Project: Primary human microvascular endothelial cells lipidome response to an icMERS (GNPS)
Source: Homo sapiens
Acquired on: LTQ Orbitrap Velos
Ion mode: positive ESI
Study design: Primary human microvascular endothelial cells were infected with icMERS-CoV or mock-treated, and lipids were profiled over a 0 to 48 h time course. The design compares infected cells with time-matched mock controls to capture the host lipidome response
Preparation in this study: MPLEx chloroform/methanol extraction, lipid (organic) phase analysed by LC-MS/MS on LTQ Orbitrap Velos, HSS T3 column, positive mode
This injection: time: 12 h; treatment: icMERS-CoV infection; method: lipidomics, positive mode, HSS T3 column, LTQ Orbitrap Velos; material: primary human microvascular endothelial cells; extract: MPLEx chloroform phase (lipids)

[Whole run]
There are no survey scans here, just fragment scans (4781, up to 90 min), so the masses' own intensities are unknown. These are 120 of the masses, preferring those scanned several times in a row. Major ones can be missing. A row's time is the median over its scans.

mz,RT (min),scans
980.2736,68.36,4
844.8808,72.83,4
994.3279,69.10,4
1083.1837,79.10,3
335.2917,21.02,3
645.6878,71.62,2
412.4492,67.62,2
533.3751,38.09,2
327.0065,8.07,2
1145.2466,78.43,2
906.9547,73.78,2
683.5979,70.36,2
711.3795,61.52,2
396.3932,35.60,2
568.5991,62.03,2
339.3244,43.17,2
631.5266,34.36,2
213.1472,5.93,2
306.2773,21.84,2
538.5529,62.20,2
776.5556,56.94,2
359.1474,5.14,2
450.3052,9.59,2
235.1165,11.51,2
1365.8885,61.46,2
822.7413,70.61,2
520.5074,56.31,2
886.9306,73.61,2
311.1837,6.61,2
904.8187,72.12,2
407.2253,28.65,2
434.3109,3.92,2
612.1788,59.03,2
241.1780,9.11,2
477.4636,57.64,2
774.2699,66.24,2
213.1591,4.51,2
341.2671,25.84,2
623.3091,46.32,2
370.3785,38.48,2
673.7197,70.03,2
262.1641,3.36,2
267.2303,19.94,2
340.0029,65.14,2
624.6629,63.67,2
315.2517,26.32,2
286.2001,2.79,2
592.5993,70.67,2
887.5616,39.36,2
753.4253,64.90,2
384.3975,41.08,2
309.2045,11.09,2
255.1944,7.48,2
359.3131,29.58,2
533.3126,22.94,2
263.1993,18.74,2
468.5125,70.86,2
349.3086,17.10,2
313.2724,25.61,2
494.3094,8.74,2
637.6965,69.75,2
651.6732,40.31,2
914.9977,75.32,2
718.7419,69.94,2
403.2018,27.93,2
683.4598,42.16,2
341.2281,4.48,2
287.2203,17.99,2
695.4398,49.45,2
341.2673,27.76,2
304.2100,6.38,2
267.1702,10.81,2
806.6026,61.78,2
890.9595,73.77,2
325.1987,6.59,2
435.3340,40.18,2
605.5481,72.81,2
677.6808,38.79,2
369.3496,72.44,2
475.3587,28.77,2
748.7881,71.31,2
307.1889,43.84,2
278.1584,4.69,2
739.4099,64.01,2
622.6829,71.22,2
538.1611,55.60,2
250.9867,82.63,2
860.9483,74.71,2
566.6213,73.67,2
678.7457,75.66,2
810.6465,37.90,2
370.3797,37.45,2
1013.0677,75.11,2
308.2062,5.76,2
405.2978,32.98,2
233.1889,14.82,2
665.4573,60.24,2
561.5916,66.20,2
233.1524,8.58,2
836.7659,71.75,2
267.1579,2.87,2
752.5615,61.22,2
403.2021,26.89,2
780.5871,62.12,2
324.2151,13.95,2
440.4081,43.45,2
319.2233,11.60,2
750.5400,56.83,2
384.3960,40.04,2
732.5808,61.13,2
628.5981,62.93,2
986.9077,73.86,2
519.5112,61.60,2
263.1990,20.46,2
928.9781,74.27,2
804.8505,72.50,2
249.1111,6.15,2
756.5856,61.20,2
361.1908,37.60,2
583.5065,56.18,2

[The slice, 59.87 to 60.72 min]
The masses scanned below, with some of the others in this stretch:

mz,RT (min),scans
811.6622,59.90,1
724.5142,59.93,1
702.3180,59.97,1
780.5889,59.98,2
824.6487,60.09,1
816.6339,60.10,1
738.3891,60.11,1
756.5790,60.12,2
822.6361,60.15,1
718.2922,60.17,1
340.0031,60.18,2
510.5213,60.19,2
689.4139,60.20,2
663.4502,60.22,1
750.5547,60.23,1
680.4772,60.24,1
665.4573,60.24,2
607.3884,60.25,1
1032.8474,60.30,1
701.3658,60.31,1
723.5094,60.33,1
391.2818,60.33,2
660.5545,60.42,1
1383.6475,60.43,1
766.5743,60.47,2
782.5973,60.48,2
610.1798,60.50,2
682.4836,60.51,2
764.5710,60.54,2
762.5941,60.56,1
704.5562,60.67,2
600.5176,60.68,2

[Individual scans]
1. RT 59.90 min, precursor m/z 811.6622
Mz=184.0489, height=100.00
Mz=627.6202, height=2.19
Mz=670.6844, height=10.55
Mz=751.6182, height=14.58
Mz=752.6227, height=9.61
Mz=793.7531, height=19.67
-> A weak lead: SM 42:3;O2, C47H91N2O6P, [M+H]+. This scan alone may not settle the call.
Peak assignments:
- m/z 670.6844 C46H88NO+ (loss of CH4NO5P)
- m/z 751.6182 C45H86NO5P+•

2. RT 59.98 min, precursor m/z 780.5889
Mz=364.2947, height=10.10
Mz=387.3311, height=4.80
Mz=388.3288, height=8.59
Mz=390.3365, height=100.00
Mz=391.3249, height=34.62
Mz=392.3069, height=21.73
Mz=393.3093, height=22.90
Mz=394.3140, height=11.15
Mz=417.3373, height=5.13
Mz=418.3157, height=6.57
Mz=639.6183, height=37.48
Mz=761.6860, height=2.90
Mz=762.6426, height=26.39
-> Tentative composition C45H83NO7P+. This scan alone may not settle the call.

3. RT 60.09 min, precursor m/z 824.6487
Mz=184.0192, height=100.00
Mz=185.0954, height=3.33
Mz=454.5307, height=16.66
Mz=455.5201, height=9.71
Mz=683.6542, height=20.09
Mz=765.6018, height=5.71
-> Tentative composition C48H91NO7P+. This scan alone may not settle the call. Some main peaks are unassigned, so the spectrum may be mixed.

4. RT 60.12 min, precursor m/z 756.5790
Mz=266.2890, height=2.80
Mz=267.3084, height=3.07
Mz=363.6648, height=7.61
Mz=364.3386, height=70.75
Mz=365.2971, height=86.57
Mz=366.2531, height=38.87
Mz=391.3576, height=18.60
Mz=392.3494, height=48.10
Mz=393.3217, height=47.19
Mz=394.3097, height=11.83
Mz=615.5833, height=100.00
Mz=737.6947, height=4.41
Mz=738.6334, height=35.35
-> Candidate ion formulas, none certain: C43H84NO5P2+ 0.21.

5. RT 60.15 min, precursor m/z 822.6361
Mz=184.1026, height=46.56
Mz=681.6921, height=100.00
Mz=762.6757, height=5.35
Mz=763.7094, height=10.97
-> Tentative composition C48H89NO7P+. This scan alone may not settle the call. Some main peaks are unassigned, so the spectrum may be mixed.

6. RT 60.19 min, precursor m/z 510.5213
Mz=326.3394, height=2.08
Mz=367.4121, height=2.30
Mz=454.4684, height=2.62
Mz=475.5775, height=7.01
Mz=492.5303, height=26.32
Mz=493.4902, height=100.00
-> Tentative composition C33H68NO2+. This scan alone may not settle the call.

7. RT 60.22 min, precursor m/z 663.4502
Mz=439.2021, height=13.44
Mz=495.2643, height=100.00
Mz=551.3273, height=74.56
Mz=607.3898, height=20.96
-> Likely Tris(2,4-di-tert-butylphenyl)phosphate, CC(C)(C)c1ccc(OP(=O)(Oc2ccc(C(C)(C)C)cc2C(C)(C)C)Oc2ccc(C(C)(C)C)cc2C(C)(C)C)c(C(C)(C)C)c1 or a close isomer (C42H63O4P, [M+H]+). Class: Organic phosphoric acids and derivatives.
Peak assignments:
- m/z 439.2021 C26H32O4P+
- m/z 495.2643 C30H40O4P+ (loss of C12H24)
- m/z 551.3273 C34H48O4P+ (loss of C8H16)
- m/z 607.3898 C38H56O4P+ (loss of C4H8)
Structure candidates for C42H63O4P [M+H]+, most likely first:
- Tris(2,4-di-tert-butylphenyl)phosphate, CC(C)(C)c1ccc(OP(=O)(Oc2ccc(C(C)(C)C)cc2C(C)(C)C)Oc2ccc(C(C)(C)C)cc2C(C)(C)C)c(C(C)(C)C)c1 40%
- tris(3,5-ditert-butylphenyl) phosphate, CC(C)(C)c1cc(OP(=O)(Oc2cc(C(C)(C)C)cc(C(C)(C)C)c2)Oc2cc(C(C)(C)C)cc(C(C)(C)C)c2)cc(C(C)(C)C)c1 4%
- other 56%

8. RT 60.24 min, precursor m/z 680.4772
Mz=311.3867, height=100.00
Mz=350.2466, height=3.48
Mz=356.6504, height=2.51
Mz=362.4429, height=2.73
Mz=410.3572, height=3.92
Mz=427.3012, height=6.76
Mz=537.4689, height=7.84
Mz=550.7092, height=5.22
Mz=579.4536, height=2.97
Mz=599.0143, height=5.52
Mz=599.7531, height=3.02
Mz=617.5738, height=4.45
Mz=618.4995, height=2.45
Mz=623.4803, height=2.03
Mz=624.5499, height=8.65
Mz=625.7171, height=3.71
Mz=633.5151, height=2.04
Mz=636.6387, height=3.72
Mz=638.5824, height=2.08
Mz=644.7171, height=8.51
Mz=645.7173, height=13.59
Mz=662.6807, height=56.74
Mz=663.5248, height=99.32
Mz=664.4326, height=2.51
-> Tentative composition C42H67NO4P+. Another ion of the same compound would help confirm this. Some main peaks are unassigned, so the spectrum may be mixed.

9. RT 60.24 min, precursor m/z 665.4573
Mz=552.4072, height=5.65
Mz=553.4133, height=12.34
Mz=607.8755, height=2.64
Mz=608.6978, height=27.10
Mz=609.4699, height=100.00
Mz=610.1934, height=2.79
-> The ion is C42H64O4P+. The selected precursor is its M+2 isotope peak.

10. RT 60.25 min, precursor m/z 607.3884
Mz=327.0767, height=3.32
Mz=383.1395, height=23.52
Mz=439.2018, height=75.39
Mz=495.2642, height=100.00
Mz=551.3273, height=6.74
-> Likely formula C38H55O4P ([M+H]+, ion C38H56O4P+). Class: Organic phosphoric acids and derivatives.
Peak assignments:
- m/z 383.1395 C22H24O4P+
- m/z 439.2018 C26H32O4P+ (loss of C12H24)
- m/z 495.2642 C30H40O4P+ (loss of C8H16)
- m/z 551.3273 C34H48O4P+ (loss of C4H8)
Structure candidates for C38H55O4P [M+H]+, most likely first:
- CC(C)(C)c1ccc(OP(=O)(Oc2ccc(C(C)(C)C)cc2C(C)(C)C)Oc2ccc(C(C)(C)C)cc2C(C)(C)C)cc1 (in silico) 16%
- (2-tert-butylphenyl) bis(2,4-ditert-butylphenyl) phosphate, CC(C)(C)c1ccc(OP(=O)(Oc2ccccc2C(C)(C)C)Oc2ccc(C(C)(C)C)cc2C(C)(C)C)c(C(C)(C)C)c1 4%
- other 80%

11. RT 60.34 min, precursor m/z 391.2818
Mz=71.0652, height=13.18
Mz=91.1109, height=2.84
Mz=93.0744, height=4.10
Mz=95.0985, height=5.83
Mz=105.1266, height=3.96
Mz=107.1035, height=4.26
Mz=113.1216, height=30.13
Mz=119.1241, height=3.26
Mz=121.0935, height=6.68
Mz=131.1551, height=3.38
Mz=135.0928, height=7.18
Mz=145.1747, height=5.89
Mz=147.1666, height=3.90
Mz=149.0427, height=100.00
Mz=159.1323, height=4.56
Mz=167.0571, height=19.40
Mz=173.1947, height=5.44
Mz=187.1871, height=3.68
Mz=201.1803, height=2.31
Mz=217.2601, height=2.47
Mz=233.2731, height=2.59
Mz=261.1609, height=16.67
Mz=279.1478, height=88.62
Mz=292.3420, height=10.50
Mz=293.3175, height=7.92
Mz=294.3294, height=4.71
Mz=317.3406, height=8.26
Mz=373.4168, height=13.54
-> Tentative composition C24H39O4+. This scan alone may not settle the call. Some main peaks are unassigned, so the spectrum may be mixed.

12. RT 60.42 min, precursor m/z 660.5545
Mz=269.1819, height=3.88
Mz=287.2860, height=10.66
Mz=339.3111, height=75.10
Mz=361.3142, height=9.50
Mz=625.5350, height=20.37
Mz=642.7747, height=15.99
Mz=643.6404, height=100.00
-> Tentative composition C41H74NO5+. This scan alone may not settle the call. Some main peaks are unassigned, so the spectrum may be mixed.

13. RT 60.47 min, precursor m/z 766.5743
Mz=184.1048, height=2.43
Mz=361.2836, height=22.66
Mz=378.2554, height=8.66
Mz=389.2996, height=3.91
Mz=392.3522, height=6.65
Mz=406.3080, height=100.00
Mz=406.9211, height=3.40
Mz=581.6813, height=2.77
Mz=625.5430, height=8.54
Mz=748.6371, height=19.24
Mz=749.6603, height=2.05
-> Tentative composition C44H81NO7P+.
Peak assignments:
- m/z 361.2836 C20H42O3P+
- m/z 392.3522 C25H46NO2+

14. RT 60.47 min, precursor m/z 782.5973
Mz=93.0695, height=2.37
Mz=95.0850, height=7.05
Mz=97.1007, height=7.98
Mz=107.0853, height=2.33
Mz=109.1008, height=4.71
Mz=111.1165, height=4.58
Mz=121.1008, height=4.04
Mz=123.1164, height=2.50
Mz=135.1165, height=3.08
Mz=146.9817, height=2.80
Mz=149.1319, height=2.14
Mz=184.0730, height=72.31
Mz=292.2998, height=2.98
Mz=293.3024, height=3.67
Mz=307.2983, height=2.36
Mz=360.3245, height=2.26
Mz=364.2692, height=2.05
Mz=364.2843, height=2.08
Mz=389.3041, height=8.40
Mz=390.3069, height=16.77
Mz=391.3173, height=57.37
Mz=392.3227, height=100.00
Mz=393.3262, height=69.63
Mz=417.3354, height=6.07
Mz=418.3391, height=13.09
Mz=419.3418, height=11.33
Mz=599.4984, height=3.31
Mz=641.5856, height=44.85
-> Small ions: 97.1007 C7H13+, 95.0850 C7H11+.

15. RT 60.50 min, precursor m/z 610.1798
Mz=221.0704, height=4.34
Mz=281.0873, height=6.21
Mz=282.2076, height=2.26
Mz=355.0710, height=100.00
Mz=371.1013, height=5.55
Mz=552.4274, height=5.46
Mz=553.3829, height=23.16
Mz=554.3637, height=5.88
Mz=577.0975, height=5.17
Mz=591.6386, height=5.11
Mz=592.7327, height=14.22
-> Likely siloxane background ion. This scan alone may not settle the call.

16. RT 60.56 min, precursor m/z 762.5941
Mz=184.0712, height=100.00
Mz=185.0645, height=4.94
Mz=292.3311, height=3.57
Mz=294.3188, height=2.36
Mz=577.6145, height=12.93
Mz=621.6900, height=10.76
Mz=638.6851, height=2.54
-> Fragments are those of a phosphatidylcholine. Mass fits PC 34:0, C42H84NO8P, as [M+H]+.

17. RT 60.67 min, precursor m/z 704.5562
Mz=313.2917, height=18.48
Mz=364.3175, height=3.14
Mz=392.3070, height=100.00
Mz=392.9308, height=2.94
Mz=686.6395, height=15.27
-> The ion is C39H79NO7P+. This scan alone may not settle the call.

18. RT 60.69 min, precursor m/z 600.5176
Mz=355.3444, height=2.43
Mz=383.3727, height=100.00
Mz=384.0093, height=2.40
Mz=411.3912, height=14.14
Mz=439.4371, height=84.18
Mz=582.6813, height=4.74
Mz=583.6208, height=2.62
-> The ion is C35H70NO6+. Class: Glycerolipids. This scan alone may not settle the call.

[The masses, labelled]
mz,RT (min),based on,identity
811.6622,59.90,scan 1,"tentatively SM 42:3;O2, C47H91N2O6P [M+H]+"
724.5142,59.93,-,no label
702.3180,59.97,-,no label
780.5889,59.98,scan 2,tentatively C45H83NO7P+
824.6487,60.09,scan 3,tentatively C48H91NO7P+ (the spectrum may be mixed)
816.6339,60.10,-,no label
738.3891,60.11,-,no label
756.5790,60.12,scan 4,no label
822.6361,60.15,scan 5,tentatively C48H89NO7P+ (the spectrum may be mixed)
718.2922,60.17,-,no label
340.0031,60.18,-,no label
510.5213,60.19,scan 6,tentatively C33H68NO2+
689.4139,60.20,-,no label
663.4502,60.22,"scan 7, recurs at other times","likely Tris(2,4-di-tert-butylphenyl)phosphate or an isomer, C42H63O4P [M+H]+, usually a lab contaminant (perhaps background, or a peak's tail)"
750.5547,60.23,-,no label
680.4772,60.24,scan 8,tentatively C42H67NO4P+ (the spectrum may be mixed)
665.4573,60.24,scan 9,perhaps an isotope peak of C42H64O4P+
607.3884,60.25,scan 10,probably C38H55O4P [M+H]+
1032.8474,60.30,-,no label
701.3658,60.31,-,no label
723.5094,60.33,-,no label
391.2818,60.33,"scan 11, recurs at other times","tentatively C24H39O4+ (the spectrum may be mixed) (perhaps background, or a peak's tail)"
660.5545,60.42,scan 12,tentatively C41H74NO5+ (the spectrum may be mixed)
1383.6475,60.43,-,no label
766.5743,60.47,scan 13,tentatively C44H81NO7P+
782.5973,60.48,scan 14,no label
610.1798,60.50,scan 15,probably a siloxane background ion
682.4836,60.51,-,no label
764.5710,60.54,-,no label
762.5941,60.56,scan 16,"PC 34:0, C42H84NO8P [M+H]+"
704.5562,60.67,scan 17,probably C39H79NO7P+
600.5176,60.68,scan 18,probably C35H70NO6+